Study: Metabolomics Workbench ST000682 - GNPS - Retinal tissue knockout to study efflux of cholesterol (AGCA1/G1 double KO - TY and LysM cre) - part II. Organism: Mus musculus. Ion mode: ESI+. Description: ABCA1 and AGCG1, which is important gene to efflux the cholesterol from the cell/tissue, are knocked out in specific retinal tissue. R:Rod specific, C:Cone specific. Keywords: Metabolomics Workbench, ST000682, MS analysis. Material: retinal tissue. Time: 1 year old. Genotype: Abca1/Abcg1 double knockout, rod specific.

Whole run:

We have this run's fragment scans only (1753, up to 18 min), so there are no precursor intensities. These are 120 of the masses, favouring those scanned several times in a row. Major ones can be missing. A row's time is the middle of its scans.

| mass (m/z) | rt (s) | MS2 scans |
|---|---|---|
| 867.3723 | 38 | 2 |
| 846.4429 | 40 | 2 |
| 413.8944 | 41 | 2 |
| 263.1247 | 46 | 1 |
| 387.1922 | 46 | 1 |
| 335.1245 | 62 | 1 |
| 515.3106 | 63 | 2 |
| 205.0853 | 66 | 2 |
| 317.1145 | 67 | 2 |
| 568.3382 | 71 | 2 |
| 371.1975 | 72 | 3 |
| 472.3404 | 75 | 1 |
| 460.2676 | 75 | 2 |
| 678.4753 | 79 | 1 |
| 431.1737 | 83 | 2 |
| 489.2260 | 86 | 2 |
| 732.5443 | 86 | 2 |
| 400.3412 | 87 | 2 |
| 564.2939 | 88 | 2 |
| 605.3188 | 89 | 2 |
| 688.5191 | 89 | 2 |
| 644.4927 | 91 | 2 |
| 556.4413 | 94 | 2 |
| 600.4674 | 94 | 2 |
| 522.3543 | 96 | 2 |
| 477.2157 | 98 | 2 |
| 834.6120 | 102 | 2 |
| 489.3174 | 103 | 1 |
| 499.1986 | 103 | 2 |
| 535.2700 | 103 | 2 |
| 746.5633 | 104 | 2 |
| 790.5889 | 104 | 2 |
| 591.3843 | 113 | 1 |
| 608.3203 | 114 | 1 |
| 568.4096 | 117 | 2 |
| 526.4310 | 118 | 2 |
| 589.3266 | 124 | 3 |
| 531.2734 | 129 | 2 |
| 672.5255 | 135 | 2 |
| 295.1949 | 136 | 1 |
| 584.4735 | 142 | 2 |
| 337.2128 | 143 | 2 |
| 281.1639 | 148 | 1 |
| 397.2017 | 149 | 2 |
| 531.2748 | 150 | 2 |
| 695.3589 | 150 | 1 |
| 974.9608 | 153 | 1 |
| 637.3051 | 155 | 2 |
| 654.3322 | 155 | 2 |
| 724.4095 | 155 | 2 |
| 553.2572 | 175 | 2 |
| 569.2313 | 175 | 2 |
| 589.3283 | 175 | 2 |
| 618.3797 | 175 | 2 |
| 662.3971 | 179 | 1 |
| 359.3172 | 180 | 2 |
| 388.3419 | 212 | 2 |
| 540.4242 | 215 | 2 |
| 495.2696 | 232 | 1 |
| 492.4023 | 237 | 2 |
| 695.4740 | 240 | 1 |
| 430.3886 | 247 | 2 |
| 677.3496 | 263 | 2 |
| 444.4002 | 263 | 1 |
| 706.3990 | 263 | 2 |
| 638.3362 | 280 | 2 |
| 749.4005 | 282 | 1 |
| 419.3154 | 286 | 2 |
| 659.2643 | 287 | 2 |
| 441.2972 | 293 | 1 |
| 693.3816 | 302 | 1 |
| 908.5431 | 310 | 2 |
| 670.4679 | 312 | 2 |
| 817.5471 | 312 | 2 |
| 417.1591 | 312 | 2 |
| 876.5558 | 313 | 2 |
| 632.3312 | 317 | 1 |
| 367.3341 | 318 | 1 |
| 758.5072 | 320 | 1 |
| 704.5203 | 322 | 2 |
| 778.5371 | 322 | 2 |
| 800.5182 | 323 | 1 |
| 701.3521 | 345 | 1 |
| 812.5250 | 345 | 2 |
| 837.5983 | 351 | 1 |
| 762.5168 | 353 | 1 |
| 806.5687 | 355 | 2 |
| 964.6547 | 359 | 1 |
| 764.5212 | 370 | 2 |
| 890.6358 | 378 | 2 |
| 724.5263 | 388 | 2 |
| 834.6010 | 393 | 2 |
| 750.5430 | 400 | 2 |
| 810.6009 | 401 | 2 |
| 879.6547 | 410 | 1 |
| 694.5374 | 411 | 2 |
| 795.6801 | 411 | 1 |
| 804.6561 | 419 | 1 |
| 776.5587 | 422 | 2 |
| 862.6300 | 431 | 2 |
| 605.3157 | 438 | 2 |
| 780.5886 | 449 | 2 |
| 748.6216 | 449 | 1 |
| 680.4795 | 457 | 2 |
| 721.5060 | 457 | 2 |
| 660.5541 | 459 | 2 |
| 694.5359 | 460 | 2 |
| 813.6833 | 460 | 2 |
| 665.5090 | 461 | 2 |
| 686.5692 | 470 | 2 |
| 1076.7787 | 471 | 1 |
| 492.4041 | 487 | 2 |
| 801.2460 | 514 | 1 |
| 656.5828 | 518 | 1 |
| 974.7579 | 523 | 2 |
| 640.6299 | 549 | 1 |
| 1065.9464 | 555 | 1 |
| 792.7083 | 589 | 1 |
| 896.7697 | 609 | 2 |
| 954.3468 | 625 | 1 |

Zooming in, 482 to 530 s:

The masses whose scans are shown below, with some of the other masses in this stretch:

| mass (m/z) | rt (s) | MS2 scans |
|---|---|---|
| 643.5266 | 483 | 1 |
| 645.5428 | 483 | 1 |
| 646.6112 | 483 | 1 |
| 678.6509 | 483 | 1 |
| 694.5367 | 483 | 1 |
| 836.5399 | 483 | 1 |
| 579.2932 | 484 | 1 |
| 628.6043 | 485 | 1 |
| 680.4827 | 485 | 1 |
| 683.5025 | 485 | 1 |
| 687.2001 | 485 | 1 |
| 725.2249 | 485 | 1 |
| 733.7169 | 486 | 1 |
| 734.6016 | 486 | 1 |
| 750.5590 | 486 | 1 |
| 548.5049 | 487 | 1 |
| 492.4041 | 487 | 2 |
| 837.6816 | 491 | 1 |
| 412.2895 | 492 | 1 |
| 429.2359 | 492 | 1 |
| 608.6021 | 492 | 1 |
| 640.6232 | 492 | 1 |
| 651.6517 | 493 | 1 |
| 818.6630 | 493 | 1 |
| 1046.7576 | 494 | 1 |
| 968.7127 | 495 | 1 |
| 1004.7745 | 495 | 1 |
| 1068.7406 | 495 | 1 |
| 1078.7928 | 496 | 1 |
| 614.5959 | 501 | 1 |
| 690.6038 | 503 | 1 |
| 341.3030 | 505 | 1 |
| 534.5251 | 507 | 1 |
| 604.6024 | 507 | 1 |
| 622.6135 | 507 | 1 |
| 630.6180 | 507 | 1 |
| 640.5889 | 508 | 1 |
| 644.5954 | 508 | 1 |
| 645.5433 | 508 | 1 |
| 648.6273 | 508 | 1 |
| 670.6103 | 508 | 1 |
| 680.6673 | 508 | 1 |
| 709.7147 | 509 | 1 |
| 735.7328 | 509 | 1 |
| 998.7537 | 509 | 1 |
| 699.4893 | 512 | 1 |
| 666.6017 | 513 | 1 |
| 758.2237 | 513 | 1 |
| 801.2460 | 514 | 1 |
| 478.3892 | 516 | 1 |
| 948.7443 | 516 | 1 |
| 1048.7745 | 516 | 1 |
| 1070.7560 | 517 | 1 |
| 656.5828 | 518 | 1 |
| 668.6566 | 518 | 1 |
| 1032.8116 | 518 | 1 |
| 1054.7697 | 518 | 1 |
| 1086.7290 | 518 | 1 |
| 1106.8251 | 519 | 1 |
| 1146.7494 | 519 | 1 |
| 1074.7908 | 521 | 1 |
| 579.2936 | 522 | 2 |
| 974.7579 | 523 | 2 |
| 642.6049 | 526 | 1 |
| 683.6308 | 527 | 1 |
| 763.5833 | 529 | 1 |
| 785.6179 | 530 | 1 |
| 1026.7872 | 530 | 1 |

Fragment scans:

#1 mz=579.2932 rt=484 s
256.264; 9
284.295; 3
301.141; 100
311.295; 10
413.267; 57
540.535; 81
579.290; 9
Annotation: Ion formula C32H44NaO8+; adduct and structure open. A better scan would help confirm this.
Peak formulas, by exact mass:
579.290 C32H44NaO8+ precursor
311.295 C20H39O2+
301.141 C16H22NaO4+

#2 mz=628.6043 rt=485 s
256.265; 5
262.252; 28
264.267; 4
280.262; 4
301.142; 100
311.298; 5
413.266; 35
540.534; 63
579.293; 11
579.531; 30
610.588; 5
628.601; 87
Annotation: Ion formula C42H78NO2+; adduct and structure open. A better scan would help confirm this. Some main peaks are unassigned, so the spectrum may be mixed.

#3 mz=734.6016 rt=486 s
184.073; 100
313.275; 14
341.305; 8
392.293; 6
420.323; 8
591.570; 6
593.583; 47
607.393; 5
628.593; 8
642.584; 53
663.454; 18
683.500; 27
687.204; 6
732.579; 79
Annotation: Precursor ion composition C41H85NO7P+; no structure assigned.
Peak formulas, by exact mass:
591.570 C39H75O3+
420.323 C22H47NO4P+
341.305 C21H41O3+
313.275 C22H35N+•
184.073 C5H15NO4P+

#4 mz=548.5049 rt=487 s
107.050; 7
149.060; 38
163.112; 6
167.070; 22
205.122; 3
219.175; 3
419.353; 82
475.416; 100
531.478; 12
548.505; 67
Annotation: Ion formula C35H66NO3+; adduct and structure open. Likely class: Fatty Acyls.
Peak formulas, by exact mass:
548.505 C35H66NO3+ precursor
531.478 C35H63O3+ (loss of NH3)
475.416 C31H55O3+ (loss of C4H11N)
419.353 C27H47O3+
167.070 C9H11O3+
163.112 C11H15O+
149.060 C9H9O2+
107.050 C7H7O+

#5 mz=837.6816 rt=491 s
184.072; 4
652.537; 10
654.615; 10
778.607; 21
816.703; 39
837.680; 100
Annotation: Ion formula C47H95N2NaO6P+; adduct and structure open.

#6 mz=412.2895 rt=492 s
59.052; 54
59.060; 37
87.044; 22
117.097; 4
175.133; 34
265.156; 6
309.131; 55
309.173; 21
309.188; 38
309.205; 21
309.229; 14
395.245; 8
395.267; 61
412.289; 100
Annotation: By mass alone: 87.044 C4H7O2+, 59.060 C2H7N2+.

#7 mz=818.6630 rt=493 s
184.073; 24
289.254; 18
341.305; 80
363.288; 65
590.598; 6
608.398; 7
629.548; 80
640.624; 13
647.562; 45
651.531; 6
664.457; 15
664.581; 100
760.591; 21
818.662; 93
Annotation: Likely the lipid PC 38:0 (C46H92NO8P, [M+H]+).
Peak formulas, by exact mass:
818.662 C46H93NO8P+ precursor
664.581 C45H76O3+•
651.531 C36H76O7P+
640.624 C40H82NO4+
363.288 C23H39O3+
341.305 C21H41O3+
184.073 C5H15NO4P+

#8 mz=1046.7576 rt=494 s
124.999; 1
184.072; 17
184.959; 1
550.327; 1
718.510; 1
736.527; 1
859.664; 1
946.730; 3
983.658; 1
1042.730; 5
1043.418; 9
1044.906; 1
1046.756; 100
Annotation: Best ion formula, uncertain: C64H105NO8P+. Another ion of the same compound would help confirm this.

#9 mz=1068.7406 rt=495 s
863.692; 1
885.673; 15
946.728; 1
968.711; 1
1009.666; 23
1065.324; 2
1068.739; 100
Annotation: Likely formula C64H104NO8P ([M+Na]+, ion C64H104NNaO8P+). A better scan would help confirm this.
Peak formulas, by exact mass:
1068.739 C64H104NNaO8P+ precursor
1009.666 C61H95NaO8P+ (loss of C3H9N)

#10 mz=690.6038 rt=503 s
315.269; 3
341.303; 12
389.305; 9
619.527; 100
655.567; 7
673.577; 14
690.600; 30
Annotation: Likely formula C43H76O5 ([M+NH4]+, ion C43H80NO5+). Likely class: Glycerolipids.
Peak formulas, by exact mass:
690.600 C43H80NO5+ precursor
673.577 C43H77O5+ (loss of NH3)
655.567 C43H75O4+ (loss of H2O + NH3)
619.527 C39H71O5+ (loss of C4H9N)
389.305 C25H41O3+
341.303 C21H41O3+

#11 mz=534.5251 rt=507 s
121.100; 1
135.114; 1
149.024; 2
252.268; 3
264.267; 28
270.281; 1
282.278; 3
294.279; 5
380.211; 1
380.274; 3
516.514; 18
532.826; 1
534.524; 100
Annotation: Ion formula C35H68NO2+; adduct and structure open.
Peak formulas, by exact mass:
534.524 C35H68NO2+ precursor
516.514 C35H66NO+ (loss of H2O)
294.279 C19H36NO+
282.278 C18H36NO+
264.267 C18H34N+
252.268 C17H34N+

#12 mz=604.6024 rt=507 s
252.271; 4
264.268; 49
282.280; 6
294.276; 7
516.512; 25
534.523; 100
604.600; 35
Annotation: Ion formula C40H78NO2+; adduct and structure open.
Peak formulas, by exact mass:
604.600 C40H78NO2+ precursor
534.523 C35H68NO2+ (loss of C5H10)
516.512 C35H66NO+ (loss of C5H12O)
282.280 C18H36NO+
264.268 C18H34N+

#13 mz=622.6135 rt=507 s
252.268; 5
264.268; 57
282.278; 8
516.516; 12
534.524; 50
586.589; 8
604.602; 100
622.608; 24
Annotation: The fragments point to ceramide: Cer 18:1;O2/22:0, C40H79NO3, [M+H]+.
Peak formulas, by exact mass:
622.608 C40H80NO3+ precursor
604.602 C40H78NO2+ (loss of H2O)
586.589 C40H76NO+ (loss of 2 H2O)
534.524 C35H68NO2+ (loss of C5H12O)
282.278 C18H36NO+
264.268 C18H34N+
252.268 C17H34N+

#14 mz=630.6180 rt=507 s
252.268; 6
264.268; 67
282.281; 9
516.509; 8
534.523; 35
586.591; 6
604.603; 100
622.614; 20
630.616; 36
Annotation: Ion formula C42H80NO2+; adduct and structure open. Likely class: Sphingolipids.
Peak formulas, by exact mass:
630.616 C42H80NO2+ precursor
604.603 C40H78NO2+ (loss of C2H2)
586.591 C40H76NO+ (loss of C2H4O)
534.523 C35H68NO2+ (loss of C7H12)
264.268 C18H34N+
252.268 C17H34N+

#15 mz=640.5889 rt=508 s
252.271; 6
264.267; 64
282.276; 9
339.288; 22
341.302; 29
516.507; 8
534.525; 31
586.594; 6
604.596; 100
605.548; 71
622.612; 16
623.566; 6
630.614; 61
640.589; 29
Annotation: Ion formula C39H78NO5+; adduct and structure open. A better scan would help confirm this.

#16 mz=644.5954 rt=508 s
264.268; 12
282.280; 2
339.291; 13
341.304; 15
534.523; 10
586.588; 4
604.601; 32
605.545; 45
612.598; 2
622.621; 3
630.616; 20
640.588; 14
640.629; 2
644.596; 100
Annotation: Appears at about the same time as scan 13, and together they fit one molecule, C40H79NO3, as [M+H]+ there and [M+Na]+ here. The ion is then C40H79NNaO3+.
Peak formulas, by exact mass:
644.596 C40H79NNaO3+ precursor
586.588 C38H77NNaO+ (loss of C2H2O2)
341.304 C21H41O3+
339.291 C21H39O3+
282.280 C18H36NO+
264.268 C18H34N+

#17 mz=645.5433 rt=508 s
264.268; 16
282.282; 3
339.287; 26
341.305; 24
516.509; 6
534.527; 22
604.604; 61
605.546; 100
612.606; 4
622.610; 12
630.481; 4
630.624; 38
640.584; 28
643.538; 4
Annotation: Ion formula C39H74NaO5+; adduct and structure open. Another ion of the same compound would help confirm this.

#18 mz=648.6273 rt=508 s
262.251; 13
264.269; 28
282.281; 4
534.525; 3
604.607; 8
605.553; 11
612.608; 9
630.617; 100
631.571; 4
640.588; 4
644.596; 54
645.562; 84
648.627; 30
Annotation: Ion formula C42H82NO3+; adduct and structure open. A better scan would help confirm this.

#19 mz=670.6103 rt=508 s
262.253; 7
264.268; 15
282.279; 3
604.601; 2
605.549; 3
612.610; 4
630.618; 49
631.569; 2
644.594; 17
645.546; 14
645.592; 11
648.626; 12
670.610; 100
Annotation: Tentatively the lipid Cer 42:2;O2 (C42H81NO3, [M+Na]+).
Peak formulas, by exact mass:
670.610 C42H81NNaO3+ precursor
612.610 C42H78NO+
282.279 C18H36NO+
264.268 C18H34N+
262.253 C18H32N+

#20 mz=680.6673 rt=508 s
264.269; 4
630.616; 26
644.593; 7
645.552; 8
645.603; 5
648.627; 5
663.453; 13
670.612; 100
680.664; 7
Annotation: Likely inorganic or metal-containing ion.

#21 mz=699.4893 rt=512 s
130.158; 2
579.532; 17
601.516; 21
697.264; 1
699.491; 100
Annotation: Likely formula C37H73O8P ([M+Na]+, ion C37H73NaO8P+). Likely class: Glycerophospholipids.
Peak formulas, by exact mass:
699.491 C37H73NaO8P+ precursor
601.516 C37H70NaO4+ (loss of H3PO4)
579.532 C35H72NaO4+

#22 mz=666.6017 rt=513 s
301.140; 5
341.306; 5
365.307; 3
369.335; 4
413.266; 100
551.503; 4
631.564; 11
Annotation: Ion formula C41H80NO5+; adduct and structure open. Some main peaks are unassigned, so the spectrum may be mixed.

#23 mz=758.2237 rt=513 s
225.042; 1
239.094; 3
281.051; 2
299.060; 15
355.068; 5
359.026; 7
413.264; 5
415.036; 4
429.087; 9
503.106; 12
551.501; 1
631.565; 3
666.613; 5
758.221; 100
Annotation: Likely siloxane background ion.

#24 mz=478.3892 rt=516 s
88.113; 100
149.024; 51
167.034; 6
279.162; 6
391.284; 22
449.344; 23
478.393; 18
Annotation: Best ion formula, uncertain: C29H52NO4+. A better scan would help confirm this.

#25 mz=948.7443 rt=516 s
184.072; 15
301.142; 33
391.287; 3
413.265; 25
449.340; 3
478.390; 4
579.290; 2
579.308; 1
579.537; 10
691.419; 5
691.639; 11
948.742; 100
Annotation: Likely the lipid PC 48:5 (C56H102NO8P, [M+H]+). A better scan would help confirm this.
Peak formulas, by exact mass:
948.742 C56H103NO8P+ precursor
478.390 C29H52NO4+
413.265 C19H42O7P+

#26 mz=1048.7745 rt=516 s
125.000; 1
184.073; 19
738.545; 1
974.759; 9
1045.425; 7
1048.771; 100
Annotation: Best ion formula, uncertain: C64H107NO8P+.
Peak formulas, by exact mass:
1048.771 C64H107NO8P+ precursor
184.073 C5H15NO4P+
125.000 C2H6O4P+

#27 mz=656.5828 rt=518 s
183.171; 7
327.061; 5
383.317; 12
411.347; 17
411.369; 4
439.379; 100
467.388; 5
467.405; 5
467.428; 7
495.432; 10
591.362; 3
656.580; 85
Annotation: Level 3: TG 36:0 | C39H74O6 | [M+NH4]+. Sum composition; the individual chains are not resolved.
Peak formulas, by exact mass:
656.580 C39H78NO6+ precursor
439.379 C27H51O4+
411.347 C25H47O4+
383.317 C23H43O4+

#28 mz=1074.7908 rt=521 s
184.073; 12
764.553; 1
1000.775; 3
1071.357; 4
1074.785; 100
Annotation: Tentatively the lipid PC 58:12 (C66H108NO8P, [M+H]+). Another ion of the same compound would help confirm this.
Peak formulas, by exact mass:
1074.785 C66H109NO8P+ precursor
184.073 C5H15NO4P+

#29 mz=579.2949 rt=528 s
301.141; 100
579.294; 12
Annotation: Ion formula C32H44NaO8+; adduct and structure open. A better scan would help confirm this.
Peak formulas, by exact mass:
579.294 C32H44NaO8+ precursor
301.141 C16H22NaO4+

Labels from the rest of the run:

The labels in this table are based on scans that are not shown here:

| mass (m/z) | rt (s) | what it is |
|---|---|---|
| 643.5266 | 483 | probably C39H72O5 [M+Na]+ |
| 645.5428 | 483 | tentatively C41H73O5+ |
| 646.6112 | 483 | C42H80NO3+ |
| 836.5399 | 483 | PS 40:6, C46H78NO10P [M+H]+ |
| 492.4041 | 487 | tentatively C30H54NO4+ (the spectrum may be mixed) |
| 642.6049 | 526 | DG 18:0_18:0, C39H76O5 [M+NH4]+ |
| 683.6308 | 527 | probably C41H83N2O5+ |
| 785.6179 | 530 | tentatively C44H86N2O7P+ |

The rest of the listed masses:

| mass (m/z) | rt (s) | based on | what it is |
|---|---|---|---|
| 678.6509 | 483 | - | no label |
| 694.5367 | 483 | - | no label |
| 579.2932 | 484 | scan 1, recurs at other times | probably C32H44NaO8+ (perhaps background, or a peak's tail) |
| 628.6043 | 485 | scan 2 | probably C42H78NO2+ (the spectrum may be mixed) |
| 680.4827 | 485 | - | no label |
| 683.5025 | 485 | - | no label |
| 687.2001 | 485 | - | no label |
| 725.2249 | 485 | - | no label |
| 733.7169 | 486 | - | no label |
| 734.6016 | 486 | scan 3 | C41H85NO7P+ |
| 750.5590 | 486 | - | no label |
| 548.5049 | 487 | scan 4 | C35H66NO3+ |
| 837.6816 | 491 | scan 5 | probably C47H95N2NaO6P+ |
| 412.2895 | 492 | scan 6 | no label |
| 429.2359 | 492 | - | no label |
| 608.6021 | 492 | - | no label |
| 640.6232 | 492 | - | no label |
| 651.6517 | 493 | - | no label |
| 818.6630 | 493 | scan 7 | likely PC 38:0, C46H92NO8P [M+H]+ |
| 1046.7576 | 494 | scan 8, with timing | probably [M+H]+ of the molecule that gives 1068.7406 (C64H104NO8P) |
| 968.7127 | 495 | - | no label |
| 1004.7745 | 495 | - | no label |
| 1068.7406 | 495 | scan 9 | probably C64H104NO8P [M+Na]+ |
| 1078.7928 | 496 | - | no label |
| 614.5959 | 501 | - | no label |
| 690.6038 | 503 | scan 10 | probably C43H76O5 [M+NH4]+ |
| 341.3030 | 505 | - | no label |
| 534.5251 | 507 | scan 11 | C35H68NO2+ |
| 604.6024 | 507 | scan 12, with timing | probably [M+H-H2O]+ of the molecule that gives 622.6135 (Cer 18:1;O2/22:0) |
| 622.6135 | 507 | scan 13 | Cer 18:1;O2/22:0, C40H79NO3 [M+H]+ |
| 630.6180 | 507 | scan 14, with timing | probably [M+H-H2O]+ of the molecule that gives 670.6103 (tentatively Cer 42:2;O2) |
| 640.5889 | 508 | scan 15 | probably C39H78NO5+ |
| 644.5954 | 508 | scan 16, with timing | probably [M+Na]+ of the molecule that gives 622.6135 (Cer 18:1;O2/22:0) |
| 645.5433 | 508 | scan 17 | probably C39H74NaO5+ |
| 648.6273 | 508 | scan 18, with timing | probably [M+H]+ of the molecule that gives 670.6103 (tentatively Cer 42:2;O2) |
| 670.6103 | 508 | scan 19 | tentatively Cer 42:2;O2, C42H81NO3 [M+Na]+ |
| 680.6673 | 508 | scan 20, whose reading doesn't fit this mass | no label |
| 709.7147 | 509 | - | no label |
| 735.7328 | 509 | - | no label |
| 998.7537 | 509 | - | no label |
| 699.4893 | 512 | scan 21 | probably C37H73O8P [M+Na]+ |
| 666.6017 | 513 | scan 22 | probably C41H80NO5+ (the spectrum may be mixed) |
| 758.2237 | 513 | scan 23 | probably a siloxane background ion |
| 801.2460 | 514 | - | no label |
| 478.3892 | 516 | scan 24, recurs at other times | tentatively C29H52NO4+ (perhaps background, or a peak's tail) |
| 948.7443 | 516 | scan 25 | likely PC 48:5, C56H102NO8P [M+H]+ |
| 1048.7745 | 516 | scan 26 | tentatively C64H107NO8P+ |
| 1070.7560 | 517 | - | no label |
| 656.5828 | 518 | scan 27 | TG 36:0, C39H74O6 [M+NH4]+ |
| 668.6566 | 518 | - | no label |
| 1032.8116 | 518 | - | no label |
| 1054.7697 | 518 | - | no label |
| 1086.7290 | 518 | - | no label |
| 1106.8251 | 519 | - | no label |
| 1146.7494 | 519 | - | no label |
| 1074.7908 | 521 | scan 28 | tentatively PC 58:12, C66H108NO8P [M+H]+ |
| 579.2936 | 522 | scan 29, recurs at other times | probably C32H44NaO8+ (perhaps background, or a peak's tail) |
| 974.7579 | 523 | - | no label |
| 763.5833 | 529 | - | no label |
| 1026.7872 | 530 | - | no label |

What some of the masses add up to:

- At 495 s, 2 masses probably come from one molecule, C64H104NO8P: 1068.7406 [M+Na]+ and 1046.7576 [M+H]+.
- At 507 s, 3 masses probably come from one molecule, Cer 18:1;O2/22:0 (C40H79NO3): 622.6135 [M+H]+, 644.5954 [M+Na]+ and 604.6024 [M+H-H2O]+.
- At 508 s, 3 masses probably come from one molecule, tentatively Cer 42:2;O2 (C42H81NO3): 670.6103 [M+Na]+, 648.6273 [M+H]+ and 630.6180 [M+H-H2O]+.